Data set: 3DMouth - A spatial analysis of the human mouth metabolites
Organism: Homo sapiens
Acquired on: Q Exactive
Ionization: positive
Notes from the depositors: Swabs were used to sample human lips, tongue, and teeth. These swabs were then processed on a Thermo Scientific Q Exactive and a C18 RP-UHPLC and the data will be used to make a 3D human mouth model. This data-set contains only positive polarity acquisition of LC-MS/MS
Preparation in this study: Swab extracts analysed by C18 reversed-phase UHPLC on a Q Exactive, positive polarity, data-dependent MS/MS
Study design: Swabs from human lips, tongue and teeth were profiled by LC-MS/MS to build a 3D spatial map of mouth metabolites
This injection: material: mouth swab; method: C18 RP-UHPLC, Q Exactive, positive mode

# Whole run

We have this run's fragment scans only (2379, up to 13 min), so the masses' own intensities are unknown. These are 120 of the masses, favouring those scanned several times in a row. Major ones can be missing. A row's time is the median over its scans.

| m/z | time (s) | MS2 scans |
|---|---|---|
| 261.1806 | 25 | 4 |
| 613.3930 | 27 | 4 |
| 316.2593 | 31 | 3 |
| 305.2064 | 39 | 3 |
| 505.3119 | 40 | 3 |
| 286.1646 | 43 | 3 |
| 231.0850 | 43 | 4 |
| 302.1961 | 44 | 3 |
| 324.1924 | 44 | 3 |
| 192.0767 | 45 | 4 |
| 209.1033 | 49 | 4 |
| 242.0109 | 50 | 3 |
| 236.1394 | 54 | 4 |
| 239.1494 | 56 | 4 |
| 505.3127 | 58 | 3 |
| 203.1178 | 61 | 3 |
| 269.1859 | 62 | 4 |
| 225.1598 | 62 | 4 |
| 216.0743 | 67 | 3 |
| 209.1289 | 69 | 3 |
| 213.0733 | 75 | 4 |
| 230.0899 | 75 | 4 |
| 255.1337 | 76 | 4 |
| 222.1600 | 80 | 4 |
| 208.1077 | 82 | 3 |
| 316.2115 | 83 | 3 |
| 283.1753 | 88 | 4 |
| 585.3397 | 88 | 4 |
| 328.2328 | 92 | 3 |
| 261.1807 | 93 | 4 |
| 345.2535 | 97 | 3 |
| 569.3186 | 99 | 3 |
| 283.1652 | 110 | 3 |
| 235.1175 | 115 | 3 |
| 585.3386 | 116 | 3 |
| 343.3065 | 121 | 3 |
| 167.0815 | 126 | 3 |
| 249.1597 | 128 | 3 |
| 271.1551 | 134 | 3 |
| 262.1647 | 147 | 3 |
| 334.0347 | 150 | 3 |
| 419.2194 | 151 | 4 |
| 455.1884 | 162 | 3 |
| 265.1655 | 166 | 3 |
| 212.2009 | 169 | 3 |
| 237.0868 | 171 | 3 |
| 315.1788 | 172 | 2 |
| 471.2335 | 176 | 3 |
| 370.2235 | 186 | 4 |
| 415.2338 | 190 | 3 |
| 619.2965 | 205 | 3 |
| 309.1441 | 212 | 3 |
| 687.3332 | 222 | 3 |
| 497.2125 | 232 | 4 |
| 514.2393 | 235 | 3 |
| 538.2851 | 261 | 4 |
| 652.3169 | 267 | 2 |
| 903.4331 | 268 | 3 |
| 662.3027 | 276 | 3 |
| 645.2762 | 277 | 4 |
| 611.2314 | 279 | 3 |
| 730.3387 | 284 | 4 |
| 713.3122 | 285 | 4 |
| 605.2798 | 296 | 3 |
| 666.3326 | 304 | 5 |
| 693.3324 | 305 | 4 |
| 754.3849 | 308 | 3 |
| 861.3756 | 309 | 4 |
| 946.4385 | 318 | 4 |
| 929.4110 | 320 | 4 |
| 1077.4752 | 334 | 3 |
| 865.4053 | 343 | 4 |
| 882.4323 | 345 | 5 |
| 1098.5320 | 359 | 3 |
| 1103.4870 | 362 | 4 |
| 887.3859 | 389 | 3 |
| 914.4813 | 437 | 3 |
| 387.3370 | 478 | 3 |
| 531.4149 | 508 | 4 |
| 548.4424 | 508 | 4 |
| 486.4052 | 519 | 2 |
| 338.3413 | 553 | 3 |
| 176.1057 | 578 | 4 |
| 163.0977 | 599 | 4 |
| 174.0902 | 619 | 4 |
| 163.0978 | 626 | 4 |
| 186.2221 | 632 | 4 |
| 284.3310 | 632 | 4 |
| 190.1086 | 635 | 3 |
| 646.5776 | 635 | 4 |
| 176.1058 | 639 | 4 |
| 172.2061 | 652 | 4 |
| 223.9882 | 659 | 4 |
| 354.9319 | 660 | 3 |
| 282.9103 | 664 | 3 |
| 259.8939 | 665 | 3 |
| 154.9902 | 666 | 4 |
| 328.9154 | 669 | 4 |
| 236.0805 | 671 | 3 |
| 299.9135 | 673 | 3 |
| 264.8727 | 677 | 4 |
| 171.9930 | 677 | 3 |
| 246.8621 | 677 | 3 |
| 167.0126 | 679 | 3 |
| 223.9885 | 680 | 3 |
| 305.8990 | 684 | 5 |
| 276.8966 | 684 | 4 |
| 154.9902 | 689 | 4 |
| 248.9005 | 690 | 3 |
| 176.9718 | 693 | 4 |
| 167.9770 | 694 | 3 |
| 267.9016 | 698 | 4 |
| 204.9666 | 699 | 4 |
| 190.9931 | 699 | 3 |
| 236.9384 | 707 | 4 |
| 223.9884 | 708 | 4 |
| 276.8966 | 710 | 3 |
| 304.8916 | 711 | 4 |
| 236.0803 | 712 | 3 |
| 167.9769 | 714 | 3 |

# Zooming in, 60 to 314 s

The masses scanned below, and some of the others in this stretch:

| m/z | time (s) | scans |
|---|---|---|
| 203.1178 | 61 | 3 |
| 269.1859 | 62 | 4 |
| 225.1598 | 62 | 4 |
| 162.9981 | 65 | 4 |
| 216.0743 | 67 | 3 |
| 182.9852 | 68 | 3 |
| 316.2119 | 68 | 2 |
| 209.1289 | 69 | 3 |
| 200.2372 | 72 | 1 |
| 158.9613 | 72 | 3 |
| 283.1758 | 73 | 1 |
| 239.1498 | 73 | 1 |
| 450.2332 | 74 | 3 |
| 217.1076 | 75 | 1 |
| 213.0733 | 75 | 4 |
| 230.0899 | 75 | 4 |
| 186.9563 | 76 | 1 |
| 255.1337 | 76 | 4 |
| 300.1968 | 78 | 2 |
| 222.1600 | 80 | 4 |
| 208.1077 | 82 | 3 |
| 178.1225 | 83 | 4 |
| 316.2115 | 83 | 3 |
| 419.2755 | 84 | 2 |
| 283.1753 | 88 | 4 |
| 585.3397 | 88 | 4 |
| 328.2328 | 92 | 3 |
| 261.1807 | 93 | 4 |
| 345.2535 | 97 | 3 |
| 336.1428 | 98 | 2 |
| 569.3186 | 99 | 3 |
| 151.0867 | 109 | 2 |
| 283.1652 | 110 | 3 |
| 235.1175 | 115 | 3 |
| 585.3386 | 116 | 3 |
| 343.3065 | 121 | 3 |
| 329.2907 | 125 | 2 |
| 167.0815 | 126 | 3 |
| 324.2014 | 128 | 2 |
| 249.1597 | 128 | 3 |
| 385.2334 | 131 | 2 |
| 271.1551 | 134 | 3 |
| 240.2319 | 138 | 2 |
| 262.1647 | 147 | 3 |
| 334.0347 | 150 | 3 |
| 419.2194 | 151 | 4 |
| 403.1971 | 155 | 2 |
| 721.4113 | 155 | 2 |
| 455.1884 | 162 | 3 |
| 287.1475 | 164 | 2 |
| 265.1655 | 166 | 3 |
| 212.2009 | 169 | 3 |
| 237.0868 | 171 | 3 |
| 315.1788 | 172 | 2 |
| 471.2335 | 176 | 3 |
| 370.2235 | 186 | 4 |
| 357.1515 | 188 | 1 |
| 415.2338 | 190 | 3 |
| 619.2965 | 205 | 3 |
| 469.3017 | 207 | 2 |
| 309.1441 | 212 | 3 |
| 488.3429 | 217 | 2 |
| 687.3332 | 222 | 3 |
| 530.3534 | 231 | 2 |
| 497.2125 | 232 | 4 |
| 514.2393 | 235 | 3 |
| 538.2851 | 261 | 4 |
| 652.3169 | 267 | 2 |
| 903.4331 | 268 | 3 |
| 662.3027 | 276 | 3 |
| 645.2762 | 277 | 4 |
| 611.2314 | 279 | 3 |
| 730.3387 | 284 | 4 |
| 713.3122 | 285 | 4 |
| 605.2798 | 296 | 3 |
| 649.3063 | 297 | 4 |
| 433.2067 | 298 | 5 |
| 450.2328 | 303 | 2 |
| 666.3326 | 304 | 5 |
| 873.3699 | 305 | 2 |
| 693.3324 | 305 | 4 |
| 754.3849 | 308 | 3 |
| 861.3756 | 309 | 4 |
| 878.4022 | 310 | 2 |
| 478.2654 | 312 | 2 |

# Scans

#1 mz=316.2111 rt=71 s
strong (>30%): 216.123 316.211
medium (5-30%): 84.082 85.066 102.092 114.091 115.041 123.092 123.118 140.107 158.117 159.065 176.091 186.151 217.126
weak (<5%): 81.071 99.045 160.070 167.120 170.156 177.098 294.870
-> Tentatively COC(=O)CCC(=O)OCCN1C(C)(C)CC(O)CC1(C)C (C16H29NO5, [M+H]+). Confidence 0.62.
Fragment ions: m/z 316.211 precursor; m/z 216.123 C10H18NO4+; m/z 176.091 C7H14NO4+; m/z 159.065 C7H11O4+; m/z 158.117 C8H16NO2+; m/z 140.107 C8H14NO+; m/z 123.118 C9H15+; m/z 115.041 C5H7O3+; m/z 114.091 C6H12NO+; m/z 102.092 C5H12NO+; m/z 85.066 C5H9O+; m/z 84.082 C5H10N+
Ranked candidates for C16H29NO5 [M+H]+: COC(=O)CCC(=O)OCCN1C(C)(C)CC(O)CC1(C)C, p=0.62; C=C(CC(=O)OC)OOCCN1C(C)(C)CC(O)CC1(C)C, p=0.06; COC(=O)CCC(=O)OCCN1C(C)(C)CCC(O)C1(C)C, p=0.03; not listed, p=0.29

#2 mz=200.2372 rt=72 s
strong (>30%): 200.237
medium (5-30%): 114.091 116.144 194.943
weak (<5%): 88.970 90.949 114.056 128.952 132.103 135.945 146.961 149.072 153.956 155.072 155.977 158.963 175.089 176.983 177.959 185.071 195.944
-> Tentative composition C13H30N+.

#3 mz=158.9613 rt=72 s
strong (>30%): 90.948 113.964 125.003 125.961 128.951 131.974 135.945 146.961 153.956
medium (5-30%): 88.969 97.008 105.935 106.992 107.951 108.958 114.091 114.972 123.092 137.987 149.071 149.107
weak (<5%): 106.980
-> Reads as salt cluster ion. Confidence 0.80.

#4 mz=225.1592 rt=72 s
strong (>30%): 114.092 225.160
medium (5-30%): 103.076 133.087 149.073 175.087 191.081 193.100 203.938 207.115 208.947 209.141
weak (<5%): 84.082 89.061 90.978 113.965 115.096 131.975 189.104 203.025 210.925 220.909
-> Tentative composition C12H21N2O2+. Confidence 0.75.
Fragment ions: m/z 225.160 precursor; m/z 114.092 C6H12NO+; m/z 103.076 C5H11O2+

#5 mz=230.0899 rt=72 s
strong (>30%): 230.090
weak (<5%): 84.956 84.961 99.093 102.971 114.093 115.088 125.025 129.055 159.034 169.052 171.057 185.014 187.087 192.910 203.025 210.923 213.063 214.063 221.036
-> The ion is C10H13N3NaO2+. Another ion of the same compound would help confirm this.

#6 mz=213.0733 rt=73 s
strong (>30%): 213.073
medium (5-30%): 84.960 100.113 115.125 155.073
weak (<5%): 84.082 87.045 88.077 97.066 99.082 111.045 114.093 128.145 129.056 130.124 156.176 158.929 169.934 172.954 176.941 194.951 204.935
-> By mass alone: 99.082 C6H11O+, 97.066 C6H9O+, 87.045 C4H7O2+.

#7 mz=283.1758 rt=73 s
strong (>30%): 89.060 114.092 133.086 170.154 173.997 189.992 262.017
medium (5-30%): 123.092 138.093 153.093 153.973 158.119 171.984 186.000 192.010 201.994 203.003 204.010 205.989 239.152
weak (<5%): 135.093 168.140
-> The ion is C12H27O7+. Some main peaks are unassigned, so the spectrum may be mixed.

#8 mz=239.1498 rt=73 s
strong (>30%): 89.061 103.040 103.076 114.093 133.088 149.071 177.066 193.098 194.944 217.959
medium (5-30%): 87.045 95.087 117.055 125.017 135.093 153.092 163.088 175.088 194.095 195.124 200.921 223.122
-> Tentatively pentaethylene glycol, OCCOCCOCCOCCOCCO (C10H22O6, [M+H]+). Some main peaks are unassigned, so the spectrum may be mixed.

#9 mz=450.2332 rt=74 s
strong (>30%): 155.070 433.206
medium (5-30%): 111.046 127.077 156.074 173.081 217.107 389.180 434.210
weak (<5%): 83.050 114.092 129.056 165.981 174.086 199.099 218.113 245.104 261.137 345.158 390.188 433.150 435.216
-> [M+NH4]+ of C20H32O10, probably 1,4,7,14,17,20-hexaoxacyclohexacosane-8,13,21,26-tetrone, O=C1CCCCC(=O)OCCOCCOC(=O)CCCCC(=O)OCCOCCO1. Confidence 0.74. Likely class: Carboxylic acids and derivatives.
Fragment ions: m/z 433.206 C20H33O10+ (loss of NH3); m/z 389.180 C18H29O9+ (loss of C2H7NO); m/z 217.107 C10H17O5+; m/z 127.077 C7H11O2+; m/z 111.046 C6H7O2+
Ranked candidates for C20H32O10 [M+NH4]+: 1,4,7,14,17,20-hexaoxacyclohexacosane-8,13,21,26-tetrone, O=C1CCCCC(=O)OCCOCCOC(=O)CCCCC(=O)OCCOCCO1, p=0.74; not listed, p=0.26

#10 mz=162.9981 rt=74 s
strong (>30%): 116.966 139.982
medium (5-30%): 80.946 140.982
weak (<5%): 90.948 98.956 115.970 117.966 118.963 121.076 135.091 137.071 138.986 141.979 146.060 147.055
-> Reads as inorganic or metal-containing ion. Confidence 0.80.

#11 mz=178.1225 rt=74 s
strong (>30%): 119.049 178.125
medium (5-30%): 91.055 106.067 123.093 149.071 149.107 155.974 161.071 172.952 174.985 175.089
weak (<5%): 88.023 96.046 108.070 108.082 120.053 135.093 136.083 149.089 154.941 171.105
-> Neutral losses: C3H9N to 119.049. By mass alone: 123.093 C7H11N2+, 108.082 C7H10N+, 106.067 C7H8N+, 91.055 C7H7+.

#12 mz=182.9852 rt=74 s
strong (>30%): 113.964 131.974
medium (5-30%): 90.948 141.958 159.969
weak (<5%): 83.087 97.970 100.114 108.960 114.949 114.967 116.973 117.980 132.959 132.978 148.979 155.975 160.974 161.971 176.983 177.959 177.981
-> Reads as inorganic or metal-containing ion. Confidence 0.80.

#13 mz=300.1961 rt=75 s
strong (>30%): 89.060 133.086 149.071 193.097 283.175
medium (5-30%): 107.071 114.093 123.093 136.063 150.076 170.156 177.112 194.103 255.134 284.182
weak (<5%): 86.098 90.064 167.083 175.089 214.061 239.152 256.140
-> By mass alone: 123.093 C7H11N2+, 114.093 C6H12NO+, 107.071 C4H11O3+, 89.060 C4H9O2+.

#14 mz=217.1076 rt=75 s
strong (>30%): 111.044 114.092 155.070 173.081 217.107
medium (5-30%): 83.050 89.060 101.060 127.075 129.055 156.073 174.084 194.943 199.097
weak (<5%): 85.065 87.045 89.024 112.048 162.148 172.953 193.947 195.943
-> Tentative composition C10H17O5+. Confidence 0.78. Likely class: Carboxylic acids and derivatives.
Fragment ions: m/z 217.107 precursor; m/z 199.097 C10H15O4+ (loss of H2O); m/z 129.055 C6H9O3+ (loss of C4H8O2); m/z 127.075 C7H11O2+ (loss of C3H6O3); m/z 111.044 C6H7O2+; m/z 101.060 C5H9O2+; m/z 89.060 C4H9O2+; m/z 87.045 C4H7O2+; m/z 85.065 C5H9O+; m/z 83.050 C5H7O+

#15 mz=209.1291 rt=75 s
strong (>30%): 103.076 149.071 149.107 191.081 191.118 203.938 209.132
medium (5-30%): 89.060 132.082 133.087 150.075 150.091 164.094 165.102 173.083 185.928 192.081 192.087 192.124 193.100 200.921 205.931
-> By mass alone: 132.082 C9H10N+, 89.060 C4H9O2+.

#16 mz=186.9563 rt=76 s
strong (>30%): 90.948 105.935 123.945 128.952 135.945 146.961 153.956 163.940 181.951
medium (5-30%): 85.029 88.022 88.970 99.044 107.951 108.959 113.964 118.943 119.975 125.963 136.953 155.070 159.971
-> Reads as inorganic or metal-containing ion. Confidence 0.80.

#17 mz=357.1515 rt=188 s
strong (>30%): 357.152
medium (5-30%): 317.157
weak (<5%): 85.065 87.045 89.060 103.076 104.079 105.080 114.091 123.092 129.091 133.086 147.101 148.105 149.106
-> By mass alone: 89.060 C4H9O2+, 87.045 C4H7O2+. Ranked ion formulas (unconfirmed): C12H25N2O10+ 0.12.

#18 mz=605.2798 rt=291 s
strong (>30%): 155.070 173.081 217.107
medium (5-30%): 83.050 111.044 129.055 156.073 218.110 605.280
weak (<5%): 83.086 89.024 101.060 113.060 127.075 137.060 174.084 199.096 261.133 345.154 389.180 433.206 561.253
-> Ion C28H45O14+, likely [M+H]+ of C28H44O14; structure open. Confidence 0.71.
Fragment ions: m/z 605.280 precursor; m/z 389.180 C18H29O9+; m/z 217.107 C10H17O5+; m/z 129.055 C6H9O3+; m/z 127.075 C7H11O2+; m/z 111.044 C6H7O2+; m/z 83.050 C5H7O+

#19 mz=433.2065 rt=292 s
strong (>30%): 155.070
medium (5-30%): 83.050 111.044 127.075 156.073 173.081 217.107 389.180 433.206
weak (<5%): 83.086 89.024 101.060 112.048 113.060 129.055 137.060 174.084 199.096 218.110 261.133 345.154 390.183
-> Tentatively 1,4,7,14,17,20-hexaoxacyclohexacosane-8,13,21,26-tetrone, O=C1CCCCC(=O)OCCOCCOC(=O)CCCCC(=O)OCCOCCO1 (C20H32O10, [M+H]+). Confidence 0.67. Likely class: Carboxylic acids and derivatives.
Fragment ions: m/z 433.206 precursor; m/z 389.180 C18H29O9+ (loss of C2H4O); m/z 217.107 C10H17O5+; m/z 127.075 C7H11O2+; m/z 111.044 C6H7O2+; m/z 83.050 C5H7O+
Ranked candidates for C20H32O10 [M+H]+: 1,4,7,14,17,20-hexaoxacyclohexacosane-8,13,21,26-tetrone, O=C1CCCCC(=O)OCCOCCOC(=O)CCCCC(=O)OCCOCCO1, p=0.67; not listed, p=0.33

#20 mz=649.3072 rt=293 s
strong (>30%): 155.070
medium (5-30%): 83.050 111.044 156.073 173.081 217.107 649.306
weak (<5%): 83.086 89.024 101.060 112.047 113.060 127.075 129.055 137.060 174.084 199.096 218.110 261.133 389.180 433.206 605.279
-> Tentative composition C30H49O15+. Confidence 0.66.
Fragment ions: m/z 649.306 precursor; m/z 217.107 C10H17O5+; m/z 127.075 C7H11O2+; m/z 111.044 C6H7O2+; m/z 83.050 C5H7O+
Ranked candidates for C30H48O15 [M+H]+: O=C1CCCCC(=O)OCCOCCOC(=O)CCCCC(=O)OCCOCCOC(=O)CCCCC(=O)OCCOCCO1 (in silico), p=0.22; not listed, p=0.78

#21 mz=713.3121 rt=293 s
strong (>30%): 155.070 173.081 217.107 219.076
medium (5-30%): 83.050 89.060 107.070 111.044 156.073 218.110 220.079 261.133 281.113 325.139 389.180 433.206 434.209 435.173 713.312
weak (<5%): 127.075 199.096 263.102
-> By mass alone: 107.070 C4H11O3+, 89.060 C4H9O2+.

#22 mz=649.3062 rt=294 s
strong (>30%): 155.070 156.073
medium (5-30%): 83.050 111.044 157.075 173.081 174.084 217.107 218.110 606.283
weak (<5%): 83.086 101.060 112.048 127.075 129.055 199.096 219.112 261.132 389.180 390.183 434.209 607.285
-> Tentative composition C30H49O15+. Confidence 0.66.
Fragment ions: m/z 217.107 C10H17O5+; m/z 127.075 C7H11O2+; m/z 111.044 C6H7O2+; m/z 83.050 C5H7O+
Ranked candidates for C30H48O15 [M+H]+: O=C1CCCCC(=O)OCCOCCOC(=O)CCCCC(=O)OCCOCCOC(=O)CCCCC(=O)OCCOCCO1 (in silico), p=0.22; not listed, p=0.78

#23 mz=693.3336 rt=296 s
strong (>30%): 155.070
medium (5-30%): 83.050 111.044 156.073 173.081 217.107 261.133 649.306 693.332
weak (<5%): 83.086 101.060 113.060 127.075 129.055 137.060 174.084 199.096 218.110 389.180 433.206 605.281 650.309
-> Ion C32H53O16+, likely [M+H]+ of C32H52O16; structure open. Confidence 0.77.
Fragment ions: m/z 693.332 precursor; m/z 649.306 C30H49O15+ (loss of C2H4O); m/z 433.206 C20H33O10+; m/z 261.133 C12H21O6+; m/z 217.107 C10H17O5+; m/z 127.075 C7H11O2+; m/z 111.044 C6H7O2+; m/z 83.050 C5H7O+

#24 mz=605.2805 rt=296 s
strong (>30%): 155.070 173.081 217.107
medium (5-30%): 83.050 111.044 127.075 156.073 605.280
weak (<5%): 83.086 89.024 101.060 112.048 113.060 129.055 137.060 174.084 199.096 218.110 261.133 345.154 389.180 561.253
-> Ion C28H45O14+, likely [M+H]+ of C28H44O14; structure open. Confidence 0.71.
Fragment ions: m/z 605.280 precursor; m/z 389.180 C18H29O9+; m/z 217.107 C10H17O5+; m/z 127.075 C7H11O2+; m/z 111.044 C6H7O2+; m/z 83.050 C5H7O+

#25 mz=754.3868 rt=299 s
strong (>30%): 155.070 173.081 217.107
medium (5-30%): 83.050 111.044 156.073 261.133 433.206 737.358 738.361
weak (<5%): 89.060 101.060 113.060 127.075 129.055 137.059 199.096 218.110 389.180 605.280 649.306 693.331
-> Ion C34H60NO17+, likely [M+NH4]+ of C34H56O17; structure open. Confidence 0.85.
Fragment ions: m/z 737.358 C34H57O17+ (loss of NH3); m/z 433.206 C20H33O10+; m/z 389.180 C18H29O9+; m/z 261.133 C12H21O6+; m/z 217.107 C10H17O5+; m/z 129.055 C6H9O3+; m/z 111.044 C6H7O2+; m/z 89.060 C4H9O2+; m/z 83.050 C5H7O+

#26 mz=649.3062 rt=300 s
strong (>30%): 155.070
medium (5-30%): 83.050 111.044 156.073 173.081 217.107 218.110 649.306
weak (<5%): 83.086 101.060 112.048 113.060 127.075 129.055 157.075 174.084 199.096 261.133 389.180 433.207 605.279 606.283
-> Tentative composition C30H49O15+. Confidence 0.66.
Fragment ions: m/z 649.306 precursor; m/z 217.107 C10H17O5+; m/z 127.075 C7H11O2+; m/z 111.044 C6H7O2+; m/z 83.050 C5H7O+
Ranked candidates for C30H48O15 [M+H]+: O=C1CCCCC(=O)OCCOCCOC(=O)CCCCC(=O)OCCOCCOC(=O)CCCCC(=O)OCCOCCO1 (in silico), p=0.22; not listed, p=0.78

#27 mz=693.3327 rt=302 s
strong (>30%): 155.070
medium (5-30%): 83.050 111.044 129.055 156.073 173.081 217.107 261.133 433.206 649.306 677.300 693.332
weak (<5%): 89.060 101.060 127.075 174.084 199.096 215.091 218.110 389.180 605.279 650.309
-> Ion C32H53O16+, likely [M+H]+ of C32H52O16; structure open. Confidence 0.77.
Fragment ions: m/z 693.332 precursor; m/z 677.300 C31H49O16+ (loss of CH4); m/z 649.306 C30H49O15+ (loss of C2H4O); m/z 433.206 C20H33O10+; m/z 389.180 C18H29O9+; m/z 261.133 C12H21O6+; m/z 217.107 C10H17O5+; m/z 129.055 C6H9O3+; m/z 127.075 C7H11O2+; m/z 111.044 C6H7O2+; m/z 83.050 C5H7O+

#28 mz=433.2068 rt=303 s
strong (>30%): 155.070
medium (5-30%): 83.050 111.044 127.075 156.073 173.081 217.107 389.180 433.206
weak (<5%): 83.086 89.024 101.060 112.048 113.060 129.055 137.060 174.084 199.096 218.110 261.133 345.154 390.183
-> Tentatively 1,4,7,14,17,20-hexaoxacyclohexacosane-8,13,21,26-tetrone, O=C1CCCCC(=O)OCCOCCOC(=O)CCCCC(=O)OCCOCCO1 (C20H32O10, [M+H]+). Confidence 0.67. Likely class: Carboxylic acids and derivatives.
Fragment ions: m/z 433.206 precursor; m/z 389.180 C18H29O9+ (loss of C2H4O); m/z 217.107 C10H17O5+; m/z 127.075 C7H11O2+; m/z 111.044 C6H7O2+; m/z 83.050 C5H7O+
Ranked candidates for C20H32O10 [M+H]+: 1,4,7,14,17,20-hexaoxacyclohexacosane-8,13,21,26-tetrone, O=C1CCCCC(=O)OCCOCCOC(=O)CCCCC(=O)OCCOCCO1, p=0.67; not listed, p=0.33

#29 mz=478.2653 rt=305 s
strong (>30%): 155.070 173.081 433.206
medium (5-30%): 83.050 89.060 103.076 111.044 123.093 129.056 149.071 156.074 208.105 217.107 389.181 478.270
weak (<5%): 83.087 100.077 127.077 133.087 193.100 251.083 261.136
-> By mass alone: 123.093 C7H11N2+, 89.060 C4H9O2+.

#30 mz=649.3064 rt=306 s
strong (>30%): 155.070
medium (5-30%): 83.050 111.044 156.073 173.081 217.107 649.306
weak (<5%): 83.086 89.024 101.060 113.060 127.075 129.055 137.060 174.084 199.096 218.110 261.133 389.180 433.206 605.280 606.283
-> Tentative composition C30H49O15+. Confidence 0.66.
Fragment ions: m/z 649.306 precursor; m/z 217.107 C10H17O5+; m/z 127.075 C7H11O2+; m/z 111.044 C6H7O2+; m/z 83.050 C5H7O+
Ranked candidates for C30H48O15 [M+H]+: O=C1CCCCC(=O)OCCOCCOC(=O)CCCCC(=O)OCCOCCOC(=O)CCCCC(=O)OCCOCCO1 (in silico), p=0.22; not listed, p=0.78

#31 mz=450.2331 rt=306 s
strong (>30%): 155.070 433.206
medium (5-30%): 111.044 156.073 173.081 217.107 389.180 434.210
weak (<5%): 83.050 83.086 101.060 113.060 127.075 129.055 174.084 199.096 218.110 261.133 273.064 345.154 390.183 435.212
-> [M+NH4]+ of C20H32O10, probably 1,4,7,14,17,20-hexaoxacyclohexacosane-8,13,21,26-tetrone, O=C1CCCCC(=O)OCCOCCOC(=O)CCCCC(=O)OCCOCCO1. Confidence 0.74. Likely class: Carboxylic acids and derivatives.
Fragment ions: m/z 433.206 C20H33O10+ (loss of NH3); m/z 389.180 C18H29O9+ (loss of C2H7NO); m/z 217.107 C10H17O5+; m/z 111.044 C6H7O2+; m/z 83.050 C5H7O+
Ranked candidates for C20H32O10 [M+NH4]+: 1,4,7,14,17,20-hexaoxacyclohexacosane-8,13,21,26-tetrone, O=C1CCCCC(=O)OCCOCCOC(=O)CCCCC(=O)OCCOCCO1, p=0.74; not listed, p=0.26

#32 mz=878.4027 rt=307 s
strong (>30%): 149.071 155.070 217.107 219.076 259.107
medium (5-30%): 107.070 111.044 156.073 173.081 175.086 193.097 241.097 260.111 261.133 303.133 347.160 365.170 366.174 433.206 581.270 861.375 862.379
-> Tentative composition C41H60N5O16+. Confidence 0.58.
Fragment ions: m/z 862.379 C40H56N5O16+ (loss of CH4); m/z 861.375 C41H57N4O16+ (loss of NH3); m/z 217.107 C10H17O5+; m/z 193.097 C10H13N2O2+; m/z 175.086 C10H11N2O+; m/z 149.071 C8H9N2O+; m/z 111.044 C6H7O2+; m/z 107.070 C4H11O3+

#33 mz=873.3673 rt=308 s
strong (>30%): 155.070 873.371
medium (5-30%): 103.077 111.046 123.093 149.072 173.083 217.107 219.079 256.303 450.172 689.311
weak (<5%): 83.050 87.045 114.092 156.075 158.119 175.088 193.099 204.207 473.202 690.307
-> Tentative composition C39H62NaO20+. Another ion of the same compound would help confirm this. Confidence 0.73.
Fragment ions: m/z 873.371 precursor; m/z 219.079 C14H12NaO+; m/z 217.107 C10H17O5+; m/z 111.046 C6H7O2+; m/z 103.077 C5H11O2+; m/z 87.045 C4H7O2+; m/z 83.050 C5H7O+

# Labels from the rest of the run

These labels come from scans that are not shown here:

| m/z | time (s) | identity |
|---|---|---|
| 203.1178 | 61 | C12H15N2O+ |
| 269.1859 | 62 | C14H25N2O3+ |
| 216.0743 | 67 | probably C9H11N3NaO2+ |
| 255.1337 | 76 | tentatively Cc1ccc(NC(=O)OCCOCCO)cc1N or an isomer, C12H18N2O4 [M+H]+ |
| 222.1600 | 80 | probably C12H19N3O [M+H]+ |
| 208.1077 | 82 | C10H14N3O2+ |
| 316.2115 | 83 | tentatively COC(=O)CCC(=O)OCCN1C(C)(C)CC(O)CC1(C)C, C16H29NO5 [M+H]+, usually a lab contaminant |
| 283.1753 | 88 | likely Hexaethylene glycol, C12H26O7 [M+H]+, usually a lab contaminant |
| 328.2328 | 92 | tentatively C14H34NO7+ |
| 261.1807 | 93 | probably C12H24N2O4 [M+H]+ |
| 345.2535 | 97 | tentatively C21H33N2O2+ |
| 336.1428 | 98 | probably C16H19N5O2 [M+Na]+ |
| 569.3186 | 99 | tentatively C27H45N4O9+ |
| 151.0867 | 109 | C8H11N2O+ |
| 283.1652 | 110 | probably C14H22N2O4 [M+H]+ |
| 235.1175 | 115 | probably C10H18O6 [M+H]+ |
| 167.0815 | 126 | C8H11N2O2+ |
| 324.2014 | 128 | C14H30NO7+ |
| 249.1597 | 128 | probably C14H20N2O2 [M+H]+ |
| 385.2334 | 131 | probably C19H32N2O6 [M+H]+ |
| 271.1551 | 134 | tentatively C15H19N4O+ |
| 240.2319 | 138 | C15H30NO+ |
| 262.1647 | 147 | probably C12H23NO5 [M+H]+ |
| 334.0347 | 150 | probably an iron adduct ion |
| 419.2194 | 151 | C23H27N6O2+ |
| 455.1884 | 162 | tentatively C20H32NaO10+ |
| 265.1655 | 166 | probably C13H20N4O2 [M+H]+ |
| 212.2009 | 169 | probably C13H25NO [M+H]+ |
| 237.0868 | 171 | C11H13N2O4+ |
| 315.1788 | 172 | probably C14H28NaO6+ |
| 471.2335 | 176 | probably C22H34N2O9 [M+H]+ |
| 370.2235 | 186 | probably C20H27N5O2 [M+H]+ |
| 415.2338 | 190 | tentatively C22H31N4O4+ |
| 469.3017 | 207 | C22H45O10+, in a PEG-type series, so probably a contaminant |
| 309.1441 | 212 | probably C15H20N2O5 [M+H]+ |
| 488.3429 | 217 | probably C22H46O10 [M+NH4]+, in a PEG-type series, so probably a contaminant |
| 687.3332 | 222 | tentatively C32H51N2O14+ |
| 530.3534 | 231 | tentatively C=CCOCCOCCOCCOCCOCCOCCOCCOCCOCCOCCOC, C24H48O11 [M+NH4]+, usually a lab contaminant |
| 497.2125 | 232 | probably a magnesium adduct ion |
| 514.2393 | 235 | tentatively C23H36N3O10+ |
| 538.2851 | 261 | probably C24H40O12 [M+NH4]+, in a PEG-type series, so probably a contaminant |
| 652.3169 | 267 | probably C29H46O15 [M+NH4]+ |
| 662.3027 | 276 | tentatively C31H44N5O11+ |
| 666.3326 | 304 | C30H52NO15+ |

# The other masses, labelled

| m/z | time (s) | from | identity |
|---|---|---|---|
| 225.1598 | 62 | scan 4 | tentatively C12H21N2O2+ |
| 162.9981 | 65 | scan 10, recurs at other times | probably an inorganic or metal-containing ion (perhaps background, or a peak's tail) |
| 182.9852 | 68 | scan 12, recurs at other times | probably an inorganic or metal-containing ion (perhaps background, or a peak's tail) |
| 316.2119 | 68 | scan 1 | tentatively COC(=O)CCC(=O)OCCN1C(C)(C)CC(O)CC1(C)C, C16H29NO5 [M+H]+, usually a lab contaminant |
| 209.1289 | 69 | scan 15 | unknown |
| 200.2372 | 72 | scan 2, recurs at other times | tentatively C13H30N+ (perhaps background, or a peak's tail) |
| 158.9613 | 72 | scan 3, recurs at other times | probably a salt cluster ion (perhaps background, or a peak's tail) |
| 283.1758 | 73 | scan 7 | probably C12H27O7+ (the spectrum may be mixed), in a PEG-type series, so probably a contaminant |
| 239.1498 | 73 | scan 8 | tentatively pentaethylene glycol, C10H22O6 [M+H]+ (the spectrum may be mixed), usually a lab contaminant |
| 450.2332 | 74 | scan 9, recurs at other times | likely 1,4,7,14,17,20-hexaoxacyclohexacosane-8,13,21,26-tetrone, C20H32O10 [M+NH4]+, usually a lab contaminant (perhaps background, or a peak's tail) |
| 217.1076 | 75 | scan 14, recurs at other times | tentatively C10H17O5+ (perhaps background, or a peak's tail) |
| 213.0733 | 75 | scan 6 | unknown |
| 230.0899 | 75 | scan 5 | probably C10H13N3NaO2+ |
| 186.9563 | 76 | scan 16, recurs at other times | probably an inorganic or metal-containing ion (perhaps background, or a peak's tail) |
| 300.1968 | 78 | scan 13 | unknown |
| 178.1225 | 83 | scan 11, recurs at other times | unknown (perhaps background, or a peak's tail) |
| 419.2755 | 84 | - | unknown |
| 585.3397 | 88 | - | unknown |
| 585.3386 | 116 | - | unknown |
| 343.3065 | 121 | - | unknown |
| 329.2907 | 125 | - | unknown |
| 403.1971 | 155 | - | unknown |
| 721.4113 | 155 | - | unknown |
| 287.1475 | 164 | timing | probably [M+Na]+ of the molecule that gives 265.1655 (C13H20N4O2) |
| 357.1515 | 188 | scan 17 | unknown |
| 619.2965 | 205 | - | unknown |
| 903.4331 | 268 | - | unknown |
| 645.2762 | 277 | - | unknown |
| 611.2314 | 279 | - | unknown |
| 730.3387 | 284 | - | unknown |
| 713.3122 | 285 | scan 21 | unknown |
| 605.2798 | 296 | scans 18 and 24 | probably C28H44O14 [M+H]+ |
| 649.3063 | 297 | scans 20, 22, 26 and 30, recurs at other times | tentatively C30H49O15+ (perhaps background, or a peak's tail) |
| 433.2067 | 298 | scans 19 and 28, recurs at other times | tentatively 1,4,7,14,17,20-hexaoxacyclohexacosane-8,13,21,26-tetrone, C20H32O10 [M+H]+, usually a lab contaminant (perhaps background, or a peak's tail) |
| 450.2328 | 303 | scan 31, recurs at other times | likely 1,4,7,14,17,20-hexaoxacyclohexacosane-8,13,21,26-tetrone, C20H32O10 [M+NH4]+, usually a lab contaminant (perhaps background, or a peak's tail) |
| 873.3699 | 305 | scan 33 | tentatively C39H62NaO20+ |
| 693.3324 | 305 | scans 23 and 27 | probably C32H52O16 [M+H]+ |
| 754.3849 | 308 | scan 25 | probably C34H56O17 [M+NH4]+ |
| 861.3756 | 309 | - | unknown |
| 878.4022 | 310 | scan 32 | tentatively C41H60N5O16+ |
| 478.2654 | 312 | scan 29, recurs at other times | unknown (perhaps background, or a peak's tail) |

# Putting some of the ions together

- At 166 s, 2 masses probably come from one molecule, C13H20N4O2: 265.1655 [M+H]+ and 287.1475 [M+Na]+.